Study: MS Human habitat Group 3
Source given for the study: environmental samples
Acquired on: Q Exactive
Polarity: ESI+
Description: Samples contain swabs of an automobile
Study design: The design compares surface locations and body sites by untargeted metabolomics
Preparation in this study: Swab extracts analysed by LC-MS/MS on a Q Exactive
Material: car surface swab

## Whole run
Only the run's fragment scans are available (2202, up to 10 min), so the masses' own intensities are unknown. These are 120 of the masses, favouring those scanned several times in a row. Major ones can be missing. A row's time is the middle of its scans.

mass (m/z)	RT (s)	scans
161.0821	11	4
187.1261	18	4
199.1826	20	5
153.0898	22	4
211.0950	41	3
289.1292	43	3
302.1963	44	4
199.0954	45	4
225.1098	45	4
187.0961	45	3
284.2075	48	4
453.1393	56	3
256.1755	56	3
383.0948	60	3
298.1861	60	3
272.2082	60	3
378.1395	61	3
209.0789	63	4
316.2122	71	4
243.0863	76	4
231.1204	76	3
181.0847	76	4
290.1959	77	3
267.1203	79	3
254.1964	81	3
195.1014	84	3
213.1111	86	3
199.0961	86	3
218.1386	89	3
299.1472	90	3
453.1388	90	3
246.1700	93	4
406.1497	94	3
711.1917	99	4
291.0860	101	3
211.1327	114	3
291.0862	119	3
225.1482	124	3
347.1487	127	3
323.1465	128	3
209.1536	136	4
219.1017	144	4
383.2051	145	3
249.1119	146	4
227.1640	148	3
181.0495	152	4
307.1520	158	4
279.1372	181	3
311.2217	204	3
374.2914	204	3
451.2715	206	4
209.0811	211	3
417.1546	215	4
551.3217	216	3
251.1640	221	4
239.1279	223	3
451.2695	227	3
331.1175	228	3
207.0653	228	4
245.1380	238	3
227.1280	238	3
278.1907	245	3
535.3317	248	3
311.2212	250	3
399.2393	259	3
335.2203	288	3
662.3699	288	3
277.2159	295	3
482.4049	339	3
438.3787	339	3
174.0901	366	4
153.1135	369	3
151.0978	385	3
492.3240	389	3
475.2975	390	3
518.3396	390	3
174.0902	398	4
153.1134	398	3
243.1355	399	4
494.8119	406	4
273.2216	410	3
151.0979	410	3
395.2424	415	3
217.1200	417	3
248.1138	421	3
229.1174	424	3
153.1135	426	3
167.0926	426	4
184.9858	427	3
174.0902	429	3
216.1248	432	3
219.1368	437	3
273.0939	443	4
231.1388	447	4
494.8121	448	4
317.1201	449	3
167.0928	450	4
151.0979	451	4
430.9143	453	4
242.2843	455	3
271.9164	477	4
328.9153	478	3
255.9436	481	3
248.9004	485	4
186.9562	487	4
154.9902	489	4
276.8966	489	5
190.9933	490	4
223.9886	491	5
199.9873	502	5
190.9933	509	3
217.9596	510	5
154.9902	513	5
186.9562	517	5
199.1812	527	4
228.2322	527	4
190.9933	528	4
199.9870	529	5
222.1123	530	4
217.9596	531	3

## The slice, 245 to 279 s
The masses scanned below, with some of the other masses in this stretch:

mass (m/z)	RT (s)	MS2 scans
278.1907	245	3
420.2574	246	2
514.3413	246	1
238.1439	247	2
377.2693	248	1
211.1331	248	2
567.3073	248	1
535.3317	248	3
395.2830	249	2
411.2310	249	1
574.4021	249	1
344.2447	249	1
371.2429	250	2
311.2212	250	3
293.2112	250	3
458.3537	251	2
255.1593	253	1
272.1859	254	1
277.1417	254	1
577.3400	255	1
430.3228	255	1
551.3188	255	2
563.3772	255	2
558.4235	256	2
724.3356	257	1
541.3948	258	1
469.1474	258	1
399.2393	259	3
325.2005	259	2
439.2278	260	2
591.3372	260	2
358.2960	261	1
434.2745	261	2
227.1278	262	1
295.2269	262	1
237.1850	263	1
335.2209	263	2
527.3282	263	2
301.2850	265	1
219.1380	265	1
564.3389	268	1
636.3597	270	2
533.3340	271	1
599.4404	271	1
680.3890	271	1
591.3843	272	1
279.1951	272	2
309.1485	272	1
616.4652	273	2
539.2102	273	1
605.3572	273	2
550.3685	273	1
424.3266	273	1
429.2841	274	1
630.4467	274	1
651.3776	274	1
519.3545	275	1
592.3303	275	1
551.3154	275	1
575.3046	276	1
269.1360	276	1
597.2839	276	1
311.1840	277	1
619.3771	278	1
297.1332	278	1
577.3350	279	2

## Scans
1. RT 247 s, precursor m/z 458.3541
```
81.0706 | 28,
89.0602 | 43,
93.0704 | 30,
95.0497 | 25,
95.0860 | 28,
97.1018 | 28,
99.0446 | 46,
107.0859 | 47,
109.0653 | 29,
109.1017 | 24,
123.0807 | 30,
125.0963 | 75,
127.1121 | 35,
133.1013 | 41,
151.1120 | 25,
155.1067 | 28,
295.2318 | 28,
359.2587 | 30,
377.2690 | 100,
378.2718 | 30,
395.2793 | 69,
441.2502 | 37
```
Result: Fragments with one fitting formula: 155.1067 C9H15O2+, 151.1120 C10H15O+, 133.1013 C10H13+, 127.1121 C8H15O+, 109.1017 C8H13+, 109.0653 C7H9O+, 107.0859 C8H11+, 99.0446 C5H7O2+, 97.1018 C7H13+, 95.0860 C7H11+, 95.0497 C6H7O+, 93.0704 C7H9+, 89.0602 C4H9O2+, 81.0706 C6H9+.

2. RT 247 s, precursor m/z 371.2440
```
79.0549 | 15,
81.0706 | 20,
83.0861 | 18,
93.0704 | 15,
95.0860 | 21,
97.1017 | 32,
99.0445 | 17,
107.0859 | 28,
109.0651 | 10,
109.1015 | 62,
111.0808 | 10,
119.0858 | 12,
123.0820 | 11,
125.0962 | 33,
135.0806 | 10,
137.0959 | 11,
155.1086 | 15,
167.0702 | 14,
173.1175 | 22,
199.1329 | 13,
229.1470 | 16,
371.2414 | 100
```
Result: Fragments with one fitting formula: 173.1175 C9H17O3+, 119.0858 C9H11+, 111.0808 C7H11O+, 109.1015 C8H13+, 109.0651 C7H9O+, 107.0859 C8H11+, 99.0445 C5H7O2+, 97.1017 C7H13+, 95.0860 C7H11+, 93.0704 C7H9+, 83.0861 C6H11+, 81.0706 C6H9+, 79.0549 C6H7+. Formula candidates: C20H35O6+ 0.16. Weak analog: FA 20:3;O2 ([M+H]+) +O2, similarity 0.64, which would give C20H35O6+.

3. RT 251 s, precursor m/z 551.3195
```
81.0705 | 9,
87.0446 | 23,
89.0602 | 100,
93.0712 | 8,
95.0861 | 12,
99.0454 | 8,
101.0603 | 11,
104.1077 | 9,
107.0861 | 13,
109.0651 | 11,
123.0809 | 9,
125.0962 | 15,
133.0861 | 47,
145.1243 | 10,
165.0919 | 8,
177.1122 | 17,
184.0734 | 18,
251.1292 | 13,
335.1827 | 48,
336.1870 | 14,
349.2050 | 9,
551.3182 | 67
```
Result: Tentative composition C25H52KO10+. This ion alone may not settle the call. Confidence 0.52.
Peak assignments: 551.3182 C25H52KO10+ (precursor) | 251.1292 C14H19O4+ | 177.1122 C8H17O4+ | 165.0919 C10H13O2+ | 133.0861 C6H13O3+ | 109.0651 C7H9O+ | 107.0861 C8H11+ | 101.0603 C5H9O2+ | 95.0861 C7H11+ | 89.0602 C4H9O2+ | 87.0446 C4H7O2+ | 81.0705 C6H9+

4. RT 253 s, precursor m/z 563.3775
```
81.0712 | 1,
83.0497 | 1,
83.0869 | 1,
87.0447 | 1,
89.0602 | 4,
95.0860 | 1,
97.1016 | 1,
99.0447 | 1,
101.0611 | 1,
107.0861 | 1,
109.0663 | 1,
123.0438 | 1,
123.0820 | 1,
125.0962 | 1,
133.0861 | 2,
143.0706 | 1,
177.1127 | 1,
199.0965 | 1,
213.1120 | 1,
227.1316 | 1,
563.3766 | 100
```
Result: [M+Na]+ of C27H56O10; best candidate, uncertain: PPG (9), CC(O)COC(C)COC(C)COC(C)COC(C)COC(C)COC(C)COC(C)COC(C)CO. Confidence 0.60. Class: Organooxygen compounds. This ion alone may not settle the call.
Peak assignments: 563.3766 C27H56NaO10+ (precursor) | 213.1120 C11H17O4+ | 199.0965 C10H15O4+ | 177.1127 C8H17O4+ | 143.0706 C7H11O3+ | 133.0861 C6H13O3+ | 123.0438 C7H7O2+ | 107.0861 C8H11+ | 99.0447 C5H7O2+ | 97.1016 C7H13+ | 95.0860 C7H11+ | 89.0602 C4H9O2+ | 87.0447 C4H7O2+ | 83.0497 C5H7O+

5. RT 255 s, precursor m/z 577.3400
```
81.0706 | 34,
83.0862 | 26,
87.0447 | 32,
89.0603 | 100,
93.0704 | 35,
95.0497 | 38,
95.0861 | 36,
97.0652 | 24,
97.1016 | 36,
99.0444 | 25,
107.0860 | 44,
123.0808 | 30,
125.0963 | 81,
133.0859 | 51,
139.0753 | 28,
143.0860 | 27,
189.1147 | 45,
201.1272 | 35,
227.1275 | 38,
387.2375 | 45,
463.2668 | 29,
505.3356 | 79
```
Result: Fragments with one fitting formula: 143.0860 C11H11+, 133.0859 C6H13O3+, 107.0860 C8H11+, 99.0444 C5H7O2+, 97.1016 C7H13+, 97.0652 C6H9O+, 95.0861 C7H11+, 95.0497 C6H7O+, 93.0704 C7H9+, 89.0603 C4H9O2+, 87.0447 C4H7O2+, 83.0862 C6H11+, 81.0706 C6H9+.

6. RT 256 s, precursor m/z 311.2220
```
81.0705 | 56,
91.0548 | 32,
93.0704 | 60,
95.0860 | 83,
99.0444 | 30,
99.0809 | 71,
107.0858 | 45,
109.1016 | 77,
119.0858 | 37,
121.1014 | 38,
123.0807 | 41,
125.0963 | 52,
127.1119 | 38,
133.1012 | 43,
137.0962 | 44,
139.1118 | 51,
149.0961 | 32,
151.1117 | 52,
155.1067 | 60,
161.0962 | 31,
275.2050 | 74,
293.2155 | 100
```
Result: Tentative composition C18H31O4+. Confidence 0.59.
Peak assignments: 161.0962 C11H13O+ | 155.1067 C9H15O2+ | 151.1117 C10H15O+ | 149.0961 C10H13O+ | 139.1118 C9H15O+ | 137.0962 C9H13O+ | 133.1012 C10H13+ | 127.1119 C8H15O+ | 121.1014 C9H13+ | 119.0858 C9H11+ | 109.1016 C8H13+ | 107.0858 C8H11+ | 99.0809 C6H11O+ | 99.0444 C5H7O2+ | 95.0860 C7H11+ | 93.0704 C7H9+ | 91.0548 C7H7+ | 81.0705 C6H9+

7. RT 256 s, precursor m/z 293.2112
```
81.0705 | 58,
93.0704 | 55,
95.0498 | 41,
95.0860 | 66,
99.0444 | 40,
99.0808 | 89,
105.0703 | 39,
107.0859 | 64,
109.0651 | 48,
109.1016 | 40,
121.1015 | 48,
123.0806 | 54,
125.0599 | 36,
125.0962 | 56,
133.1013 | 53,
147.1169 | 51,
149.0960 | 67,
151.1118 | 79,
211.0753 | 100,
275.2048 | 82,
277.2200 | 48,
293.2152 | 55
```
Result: Fragments with one fitting formula: 151.1118 C10H15O+, 147.1169 C11H15+, 133.1013 C10H13+, 125.0599 C7H9O2+, 121.1015 C9H13+, 109.1016 C8H13+, 109.0651 C7H9O+, 107.0859 C8H11+, 105.0703 C8H9+, 99.0808 C6H11O+, 99.0444 C5H7O2+, 95.0860 C7H11+, 95.0498 C6H7O+, 93.0704 C7H9+, 81.0705 C6H9+.

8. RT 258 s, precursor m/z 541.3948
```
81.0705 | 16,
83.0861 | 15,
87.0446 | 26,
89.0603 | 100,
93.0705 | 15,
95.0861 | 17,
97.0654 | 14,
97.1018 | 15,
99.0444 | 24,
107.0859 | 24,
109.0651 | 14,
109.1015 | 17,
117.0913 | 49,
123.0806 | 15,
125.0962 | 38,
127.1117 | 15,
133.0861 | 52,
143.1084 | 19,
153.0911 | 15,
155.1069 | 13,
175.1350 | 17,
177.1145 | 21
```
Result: Appears at about the same time as scan 4, and together they fit one molecule, C27H56O10, as [M+Na]+ there and [M+H]+ here. Tentatively PPG (9), CC(O)COC(C)COC(C)COC(C)COC(C)COC(C)COC(C)COC(C)COC(C)CO or a related isomer (C27H56O10, [M+H]+). Confidence 0.64.
Candidates for C27H56O10 [M+H]+, with the chance of each: PPG (9), CC(O)COC(C)COC(C)COC(C)COC(C)COC(C)COC(C)COC(C)COC(C)CO, p=32% | something else, p=68%
Peak assignments: 155.1069 C9H15O2+ | 153.0911 C9H13O2+ | 133.0861 C6H13O3+ | 127.1117 C8H15O+ | 117.0913 C6H13O2+ | 109.1015 C8H13+ | 109.0651 C7H9O+ | 107.0859 C8H11+ | 99.0444 C5H7O2+ | 97.1018 C7H13+ | 97.0654 C6H9O+ | 95.0861 C7H11+ | 93.0705 C7H9+ | 89.0603 C4H9O2+ | 87.0446 C4H7O2+ | 83.0861 C6H11+ | 81.0705 C6H9+

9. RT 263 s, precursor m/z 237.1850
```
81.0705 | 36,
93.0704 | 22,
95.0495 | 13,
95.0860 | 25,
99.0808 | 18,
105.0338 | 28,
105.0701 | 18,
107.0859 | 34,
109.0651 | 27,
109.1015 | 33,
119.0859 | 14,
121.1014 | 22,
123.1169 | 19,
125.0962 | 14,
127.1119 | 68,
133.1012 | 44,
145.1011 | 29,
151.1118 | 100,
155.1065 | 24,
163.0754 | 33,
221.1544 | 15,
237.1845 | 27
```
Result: Composition C15H25O2+; not identified further. Confidence 1.00.
Peak assignments: 237.1845 C15H25O2+ (precursor) | 221.1544 C14H21O2+ | 155.1065 C9H15O2+ | 151.1118 C10H15O+ | 133.1012 C10H13+ | 127.1119 C8H15O+ | 123.1169 C9H15+ | 121.1014 C9H13+ | 119.0859 C9H11+ | 109.1015 C8H13+ | 109.0651 C7H9O+ | 107.0859 C8H11+ | 105.0701 C8H9+ | 105.0338 C7H5O+ | 99.0808 C6H11O+ | 95.0860 C7H11+ | 95.0495 C6H7O+ | 93.0704 C7H9+ | 81.0705 C6H9+

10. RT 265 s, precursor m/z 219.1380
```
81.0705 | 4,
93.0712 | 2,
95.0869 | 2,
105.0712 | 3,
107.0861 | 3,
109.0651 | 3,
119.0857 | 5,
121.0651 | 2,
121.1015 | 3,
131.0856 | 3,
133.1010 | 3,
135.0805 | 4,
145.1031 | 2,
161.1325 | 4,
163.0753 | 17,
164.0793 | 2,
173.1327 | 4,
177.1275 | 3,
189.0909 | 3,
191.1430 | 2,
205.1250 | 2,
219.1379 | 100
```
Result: Composition C14H19O2+; not identified further. Confidence 0.99.
Peak assignments: 219.1379 C14H19O2+ (precursor) | 191.1430 C13H19O+ | 189.0909 C12H13O2+ | 177.1275 C12H17O+ | 173.1327 C13H17+ | 163.0753 C10H11O2+ | 161.1325 C12H17+ | 133.1010 C10H13+ | 131.0856 C10H11+ | 121.1015 C9H13+ | 121.0651 C8H9O+ | 119.0857 C9H11+ | 109.0651 C7H9O+ | 107.0861 C8H11+ | 81.0705 C6H9+

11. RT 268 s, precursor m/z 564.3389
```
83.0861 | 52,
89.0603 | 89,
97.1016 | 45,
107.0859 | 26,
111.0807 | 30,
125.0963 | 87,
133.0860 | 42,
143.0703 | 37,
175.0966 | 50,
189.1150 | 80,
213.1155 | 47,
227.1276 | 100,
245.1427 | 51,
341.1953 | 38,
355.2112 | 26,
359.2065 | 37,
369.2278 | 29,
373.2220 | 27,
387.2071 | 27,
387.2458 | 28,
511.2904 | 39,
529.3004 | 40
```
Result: Composition C27H50NO11+; not identified further. Confidence 1.00.
Peak assignments: 529.3004 C27H45O10+ | 511.2904 C27H43O9+ | 373.2220 C19H33O7+ | 369.2278 C20H33O6+ | 359.2065 C18H31O7+ | 355.2112 C19H31O6+ | 341.1953 C18H29O6+ | 227.1276 C12H19O4+ | 213.1155 C14H15NO+• | 189.1150 C12H15NO+• | 175.0966 C8H15O4+ | 143.0703 C7H11O3+ | 133.0860 C6H13O3+ | 111.0807 C7H11O+ | 107.0859 C8H11+ | 97.1016 C7H13+ | 89.0603 C4H9O2+ | 83.0861 C6H11+

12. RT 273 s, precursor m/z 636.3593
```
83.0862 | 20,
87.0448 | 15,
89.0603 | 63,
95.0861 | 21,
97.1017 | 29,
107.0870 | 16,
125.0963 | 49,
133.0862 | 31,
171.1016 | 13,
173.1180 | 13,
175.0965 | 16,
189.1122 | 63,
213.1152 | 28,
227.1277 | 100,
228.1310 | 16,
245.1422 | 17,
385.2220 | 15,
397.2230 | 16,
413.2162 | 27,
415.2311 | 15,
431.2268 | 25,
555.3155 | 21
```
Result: Tentative composition C30H54NO13+. Confidence 0.90.
Peak assignments: 555.3155 C29H47O10+ | 431.2268 C21H35O9+ | 413.2162 C21H33O8+ | 397.2230 C21H33O7+ | 385.2220 C20H33O7+ | 245.1422 C15H19NO2+• | 227.1277 C12H19O4+ | 213.1152 C14H15NO+• | 189.1122 C9H17O4+ | 175.0965 C8H15O4+ | 173.1180 C9H17O3+ | 171.1016 C9H15O3+ | 133.0862 C6H13O3+ | 97.1017 C7H13+ | 95.0861 C7H11+ | 89.0603 C4H9O2+ | 87.0448 C4H7O2+ | 83.0862 C6H11+

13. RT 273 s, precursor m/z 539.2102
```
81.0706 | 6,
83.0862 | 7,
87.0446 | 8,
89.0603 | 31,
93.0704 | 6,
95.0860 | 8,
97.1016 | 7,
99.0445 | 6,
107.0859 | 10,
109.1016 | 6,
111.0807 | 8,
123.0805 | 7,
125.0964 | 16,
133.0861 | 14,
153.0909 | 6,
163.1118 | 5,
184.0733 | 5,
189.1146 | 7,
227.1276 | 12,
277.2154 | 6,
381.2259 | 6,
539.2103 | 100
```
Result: Tentative composition C24H36NaO12+. This ion alone may not settle the call. Confidence 0.70.
Peak assignments: 539.2103 C24H36NaO12+ (precursor) | 277.2154 C16H30NaO2+ | 227.1276 C12H19O4+ | 163.1118 C11H15O+ | 153.0909 C9H13O2+ | 133.0861 C6H13O3+ | 111.0807 C7H11O+ | 109.1016 C8H13+ | 107.0859 C8H11+ | 99.0445 C5H7O2+ | 97.1016 C7H13+ | 95.0860 C7H11+ | 93.0704 C7H9+ | 89.0603 C4H9O2+ | 87.0446 C4H7O2+ | 83.0862 C6H11+ | 81.0706 C6H9+

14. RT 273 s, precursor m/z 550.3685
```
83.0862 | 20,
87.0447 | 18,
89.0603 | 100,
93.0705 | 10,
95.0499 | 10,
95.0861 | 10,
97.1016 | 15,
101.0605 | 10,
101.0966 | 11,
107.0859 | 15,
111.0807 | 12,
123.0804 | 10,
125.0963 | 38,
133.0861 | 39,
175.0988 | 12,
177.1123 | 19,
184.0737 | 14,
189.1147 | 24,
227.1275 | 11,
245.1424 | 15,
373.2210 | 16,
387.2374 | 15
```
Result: Fragments with one fitting formula: 133.0861 C6H13O3+, 111.0807 C7H11O+, 107.0859 C8H11+, 101.0966 C6H13O+, 101.0605 C5H9O2+, 97.1016 C7H13+, 95.0861 C7H11+, 95.0499 C6H7O+, 93.0705 C7H9+, 89.0603 C4H9O2+, 87.0447 C4H7O2+, 83.0862 C6H11+.

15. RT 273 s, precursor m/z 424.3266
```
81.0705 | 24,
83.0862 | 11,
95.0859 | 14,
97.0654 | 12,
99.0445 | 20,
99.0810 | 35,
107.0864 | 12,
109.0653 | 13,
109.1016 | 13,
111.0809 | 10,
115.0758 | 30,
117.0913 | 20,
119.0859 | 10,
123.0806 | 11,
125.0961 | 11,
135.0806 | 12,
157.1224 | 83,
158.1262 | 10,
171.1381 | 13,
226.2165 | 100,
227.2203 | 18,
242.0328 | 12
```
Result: Tentative composition C21H46NO7+. Confidence 0.71.
Peak assignments: 226.2165 C14H28NO+ | 171.1381 C10H19O2+ | 157.1224 C9H17O2+ | 119.0859 C9H11+ | 117.0913 C6H13O2+ | 115.0758 C6H11O2+ | 111.0809 C7H11O+ | 109.1016 C8H13+ | 109.0653 C7H9O+ | 107.0864 C8H11+ | 99.0810 C6H11O+ | 99.0445 C5H7O2+ | 97.0654 C6H9O+ | 95.0859 C7H11+ | 83.0862 C6H11+ | 81.0705 C6H9+

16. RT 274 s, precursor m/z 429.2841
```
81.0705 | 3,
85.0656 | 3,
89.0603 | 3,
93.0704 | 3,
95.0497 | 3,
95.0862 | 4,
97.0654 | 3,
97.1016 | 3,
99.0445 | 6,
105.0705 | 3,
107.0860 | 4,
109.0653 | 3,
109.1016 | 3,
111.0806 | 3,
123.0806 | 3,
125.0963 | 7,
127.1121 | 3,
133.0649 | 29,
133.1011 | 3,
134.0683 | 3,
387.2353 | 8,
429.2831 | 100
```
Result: Formula candidates: C23H41O7+ 0.81. If right, neutral C23H40O7, [M+H]+. Under C23H41O7+: peaks explained: 133.1011 C10H13+, 133.0649 C9H9O+, 127.1121 C8H15O+, 111.0806 C7H11O+, 109.1016 C8H13+, 109.0653 C7H9O+, 107.0860 C8H11+, 105.0705 C8H9+, 99.0445 C5H7O2+, 97.1016 C7H13+, 97.0654 C6H9O+, 95.0862 C7H11+, 95.0497 C6H7O+, 93.0704 C7H9+, 89.0603 C4H9O2+, 85.0656 C5H9O+, 81.0705 C6H9+.

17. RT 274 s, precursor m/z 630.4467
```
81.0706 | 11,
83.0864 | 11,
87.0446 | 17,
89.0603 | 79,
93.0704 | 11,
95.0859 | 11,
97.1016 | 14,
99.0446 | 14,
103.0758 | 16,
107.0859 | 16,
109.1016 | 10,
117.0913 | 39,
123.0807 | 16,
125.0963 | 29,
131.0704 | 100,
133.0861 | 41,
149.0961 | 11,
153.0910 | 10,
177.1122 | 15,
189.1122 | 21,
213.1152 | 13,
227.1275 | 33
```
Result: Fragments with one fitting formula: 149.0961 C10H13O+, 133.0861 C6H13O3+, 131.0704 C6H11O3+, 117.0913 C6H13O2+, 109.1016 C8H13+, 107.0859 C8H11+, 103.0758 C5H11O2+, 99.0446 C5H7O2+, 97.1016 C7H13+, 95.0859 C7H11+, 93.0704 C7H9+, 89.0603 C4H9O2+, 87.0446 C4H7O2+, 81.0706 C6H9+.

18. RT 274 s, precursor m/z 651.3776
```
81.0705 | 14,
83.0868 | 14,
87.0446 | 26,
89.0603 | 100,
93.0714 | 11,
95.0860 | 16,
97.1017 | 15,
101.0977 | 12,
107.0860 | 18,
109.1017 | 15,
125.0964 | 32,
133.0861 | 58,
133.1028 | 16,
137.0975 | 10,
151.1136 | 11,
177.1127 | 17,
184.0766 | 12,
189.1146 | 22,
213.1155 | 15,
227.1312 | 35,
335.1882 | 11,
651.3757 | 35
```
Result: Tentative composition C31H56NO13+. The selected precursor is its M+1 isotope peak. Confidence 0.51.

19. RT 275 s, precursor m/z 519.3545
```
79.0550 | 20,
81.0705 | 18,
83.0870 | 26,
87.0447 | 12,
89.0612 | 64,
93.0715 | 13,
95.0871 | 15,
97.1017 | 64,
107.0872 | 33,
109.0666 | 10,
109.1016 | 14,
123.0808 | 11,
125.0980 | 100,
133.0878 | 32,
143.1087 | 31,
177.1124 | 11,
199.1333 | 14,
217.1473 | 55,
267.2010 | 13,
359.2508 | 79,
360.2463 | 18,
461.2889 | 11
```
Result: Fragments with one fitting formula: 109.1016 C8H13+, 97.1017 C7H13+, 87.0447 C4H7O2+, 81.0705 C6H9+, 79.0550 C6H7+.

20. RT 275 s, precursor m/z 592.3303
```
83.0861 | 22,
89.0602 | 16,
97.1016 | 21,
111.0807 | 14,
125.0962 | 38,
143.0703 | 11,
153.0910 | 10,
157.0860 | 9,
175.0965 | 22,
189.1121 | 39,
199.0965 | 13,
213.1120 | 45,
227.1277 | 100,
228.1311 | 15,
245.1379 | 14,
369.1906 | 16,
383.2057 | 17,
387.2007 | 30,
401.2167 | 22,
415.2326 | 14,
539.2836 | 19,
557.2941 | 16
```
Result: Tentative composition C28H50NO12+.
Peak assignments: 415.2326 C21H35O8+ | 401.2167 C20H33O8+ | 387.2007 C19H31O8+ | 383.2057 C20H31O7+ | 369.1906 C19H29O7+ | 245.1379 C12H21O5+ | 227.1277 C12H19O4+ | 213.1120 C11H17O4+ | 199.0965 C10H15O4+ | 189.1121 C9H17O4+ | 175.0965 C8H15O4+ | 157.0860 C8H13O3+ | 153.0910 C9H13O2+ | 143.0703 C7H11O3+ | 111.0807 C7H11O+ | 97.1016 C7H13+ | 89.0602 C4H9O2+ | 83.0861 C6H11+

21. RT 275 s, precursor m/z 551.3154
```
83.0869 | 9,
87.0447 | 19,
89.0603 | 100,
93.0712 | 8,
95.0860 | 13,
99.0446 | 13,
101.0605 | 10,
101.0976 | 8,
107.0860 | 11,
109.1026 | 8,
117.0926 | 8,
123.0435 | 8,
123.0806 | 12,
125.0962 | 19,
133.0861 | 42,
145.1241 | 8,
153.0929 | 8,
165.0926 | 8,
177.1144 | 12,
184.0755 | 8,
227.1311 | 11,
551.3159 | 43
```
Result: Fragments with one fitting formula: 133.0861 C6H13O3+, 107.0860 C8H11+, 101.0605 C5H9O2+, 99.0446 C5H7O2+, 95.0860 C7H11+, 89.0603 C4H9O2+, 87.0447 C4H7O2+.

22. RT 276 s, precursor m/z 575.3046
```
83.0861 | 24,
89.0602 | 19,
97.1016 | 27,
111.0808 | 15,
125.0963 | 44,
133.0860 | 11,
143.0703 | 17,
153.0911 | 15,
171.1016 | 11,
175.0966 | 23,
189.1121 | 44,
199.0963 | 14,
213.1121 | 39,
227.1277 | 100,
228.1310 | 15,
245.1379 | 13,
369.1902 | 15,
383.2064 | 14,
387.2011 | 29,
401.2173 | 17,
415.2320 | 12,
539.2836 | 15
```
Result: Tentative composition C28H47O12+.
Peak assignments: 539.2836 C28H43O10+ | 415.2320 C21H35O8+ | 401.2173 C20H33O8+ | 387.2011 C19H31O8+ | 383.2064 C20H31O7+ | 369.1902 C19H29O7+ | 245.1379 C12H21O5+ | 227.1277 C12H19O4+ | 213.1121 C11H17O4+ | 199.0963 C10H15O4+ | 189.1121 C9H17O4+ | 175.0966 C8H15O4+ | 171.1016 C9H15O3+ | 153.0911 C9H13O2+ | 143.0703 C7H11O3+ | 133.0860 C6H13O3+ | 111.0808 C7H11O+ | 97.1016 C7H13+ | 89.0602 C4H9O2+ | 83.0861 C6H11+

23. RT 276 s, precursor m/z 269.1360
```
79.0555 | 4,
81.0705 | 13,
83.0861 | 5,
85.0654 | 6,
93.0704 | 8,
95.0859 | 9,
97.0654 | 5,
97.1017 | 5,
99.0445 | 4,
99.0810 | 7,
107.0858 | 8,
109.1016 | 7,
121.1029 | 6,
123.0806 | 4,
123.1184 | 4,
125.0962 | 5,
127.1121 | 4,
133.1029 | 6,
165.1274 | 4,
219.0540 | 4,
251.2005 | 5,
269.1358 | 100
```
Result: Tentative composition C12H22NaO5+. Confidence 0.56.
Peak assignments: 269.1358 C12H22NaO5+ (precursor) | 165.1274 C11H17O+ | 127.1121 C8H15O+ | 109.1016 C8H13+ | 107.0858 C8H11+ | 99.0810 C6H11O+ | 99.0445 C5H7O2+ | 97.1017 C7H13+ | 97.0654 C6H9O+ | 95.0859 C7H11+ | 93.0704 C7H9+ | 85.0654 C5H9O+ | 83.0861 C6H11+ | 81.0705 C6H9+

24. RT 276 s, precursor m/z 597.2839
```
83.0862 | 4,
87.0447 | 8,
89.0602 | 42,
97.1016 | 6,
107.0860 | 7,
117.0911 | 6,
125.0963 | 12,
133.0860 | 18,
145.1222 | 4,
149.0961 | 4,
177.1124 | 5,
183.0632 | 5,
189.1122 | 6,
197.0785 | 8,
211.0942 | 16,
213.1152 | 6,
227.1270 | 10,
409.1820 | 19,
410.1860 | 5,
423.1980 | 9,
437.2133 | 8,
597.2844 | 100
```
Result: Fragments with one fitting formula: 133.0860 C6H13O3+, 117.0911 C6H13O2+, 107.0860 C8H11+, 97.1016 C7H13+, 89.0602 C4H9O2+, 87.0447 C4H7O2+, 83.0862 C6H11+.

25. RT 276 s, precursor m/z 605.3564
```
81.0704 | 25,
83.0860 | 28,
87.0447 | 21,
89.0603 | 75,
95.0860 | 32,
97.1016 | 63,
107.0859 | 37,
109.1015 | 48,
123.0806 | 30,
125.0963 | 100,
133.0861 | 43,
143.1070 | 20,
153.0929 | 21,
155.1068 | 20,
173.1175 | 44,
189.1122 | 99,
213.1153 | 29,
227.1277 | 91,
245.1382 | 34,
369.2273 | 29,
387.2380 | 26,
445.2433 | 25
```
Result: Tentative composition C30H53O12+. Confidence 0.51.
Peak assignments: 445.2433 C22H37O9+ | 387.2380 C20H35O7+ | 369.2273 C20H33O6+ | 245.1382 C12H21O5+ | 227.1277 C12H19O4+ | 189.1122 C9H17O4+ | 173.1175 C9H17O3+ | 155.1068 C9H15O2+ | 143.1070 C8H15O2+ | 133.0861 C6H13O3+ | 109.1015 C8H13+ | 107.0859 C8H11+ | 97.1016 C7H13+ | 95.0860 C7H11+ | 89.0603 C4H9O2+ | 87.0447 C4H7O2+ | 83.0860 C6H11+ | 81.0704 C6H9+

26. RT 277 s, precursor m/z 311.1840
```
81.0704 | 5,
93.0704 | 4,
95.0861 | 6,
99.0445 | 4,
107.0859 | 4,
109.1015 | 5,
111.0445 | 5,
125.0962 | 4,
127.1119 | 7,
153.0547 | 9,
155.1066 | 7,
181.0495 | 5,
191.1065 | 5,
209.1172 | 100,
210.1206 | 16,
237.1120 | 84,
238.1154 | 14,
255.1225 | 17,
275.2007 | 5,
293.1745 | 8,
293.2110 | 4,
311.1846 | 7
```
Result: Ion C17H27O5+, likely [M+H]+ of C17H26O5; structure open. Confidence 0.89.
Peak assignments: 311.1846 C17H27O5+ (precursor) | 293.1745 C17H25O4+ | 255.1225 C13H19O5+ | 237.1120 C13H17O4+ | 209.1172 C12H17O3+ | 191.1065 C12H15O2+ | 181.0495 C9H9O4+ | 155.1066 C9H15O2+ | 153.0547 C8H9O3+ | 127.1119 C8H15O+ | 111.0445 C6H7O2+ | 109.1015 C8H13+ | 99.0445 C5H7O2+ | 95.0861 C7H11+ | 81.0704 C6H9+

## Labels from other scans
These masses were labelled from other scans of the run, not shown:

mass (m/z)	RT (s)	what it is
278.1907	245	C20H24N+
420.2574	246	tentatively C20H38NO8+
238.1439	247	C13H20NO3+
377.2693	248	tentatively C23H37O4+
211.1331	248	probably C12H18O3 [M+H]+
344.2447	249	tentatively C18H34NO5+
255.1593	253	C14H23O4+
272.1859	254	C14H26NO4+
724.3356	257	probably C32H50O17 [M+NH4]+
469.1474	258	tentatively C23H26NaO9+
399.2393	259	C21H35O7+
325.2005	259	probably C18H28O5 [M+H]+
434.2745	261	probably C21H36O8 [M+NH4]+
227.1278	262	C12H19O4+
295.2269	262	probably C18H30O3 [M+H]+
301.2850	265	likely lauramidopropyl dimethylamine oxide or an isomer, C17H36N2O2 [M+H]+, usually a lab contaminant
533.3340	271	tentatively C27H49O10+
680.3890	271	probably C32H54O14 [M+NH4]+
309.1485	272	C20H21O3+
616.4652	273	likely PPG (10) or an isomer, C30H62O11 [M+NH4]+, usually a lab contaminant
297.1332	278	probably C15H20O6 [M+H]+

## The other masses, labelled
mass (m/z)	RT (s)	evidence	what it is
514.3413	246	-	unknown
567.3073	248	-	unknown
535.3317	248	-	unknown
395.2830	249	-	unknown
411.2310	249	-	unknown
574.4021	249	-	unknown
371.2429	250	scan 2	unknown
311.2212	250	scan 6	tentatively C18H31O4+
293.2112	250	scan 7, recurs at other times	unknown (perhaps background, or a peak's tail)
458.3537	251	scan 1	unknown
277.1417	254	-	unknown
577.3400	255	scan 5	unknown
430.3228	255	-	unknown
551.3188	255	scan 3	tentatively C25H52KO10+
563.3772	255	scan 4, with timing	probably [M+Na]+ of the molecule that gives 541.3948 (tentatively PPG (9) or an isomer), usually a lab contaminant
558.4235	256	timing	probably [M+NH4]+ of the molecule that gives 541.3948 (tentatively PPG (9) or an isomer), usually a lab contaminant
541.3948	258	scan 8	tentatively PPG (9) or an isomer, C27H56O10 [M+H]+, usually a lab contaminant
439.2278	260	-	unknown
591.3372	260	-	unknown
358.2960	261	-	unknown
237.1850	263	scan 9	C15H25O2+
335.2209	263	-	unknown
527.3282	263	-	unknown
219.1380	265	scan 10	C14H19O2+
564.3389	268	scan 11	C27H50NO11+
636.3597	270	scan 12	tentatively C30H54NO13+
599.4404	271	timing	probably [M+H]+ of the molecule that gives 616.4652 (likely PPG (10) or an isomer), usually a lab contaminant
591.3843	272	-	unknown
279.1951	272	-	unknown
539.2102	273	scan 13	tentatively C24H36NaO12+
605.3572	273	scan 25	tentatively C30H53O12+
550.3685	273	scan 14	unknown
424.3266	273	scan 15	tentatively C21H46NO7+
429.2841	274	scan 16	unknown
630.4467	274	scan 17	unknown
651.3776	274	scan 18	perhaps an isotope peak of C31H56NO13+
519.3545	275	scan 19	unknown
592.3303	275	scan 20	tentatively C28H50NO12+
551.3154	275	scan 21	unknown
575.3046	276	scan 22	tentatively C28H47O12+
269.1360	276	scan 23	tentatively C12H22NaO5+
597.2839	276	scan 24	unknown
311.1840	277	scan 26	probably C17H26O5 [M+H]+
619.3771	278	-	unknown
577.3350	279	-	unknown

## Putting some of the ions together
- At 258 s, 3 masses probably come from one molecule, tentatively PPG (9) or an isomer (C27H56O10), usually a lab contaminant: 541.3948 [M+H]+, 563.3772 [M+Na]+ and 558.4235 [M+NH4]+.
- At 273 s, 2 masses probably come from one molecule, likely PPG (10) or an isomer (C30H62O11), usually a lab contaminant: 616.4652 [M+NH4]+ and 599.4404 [M+H]+.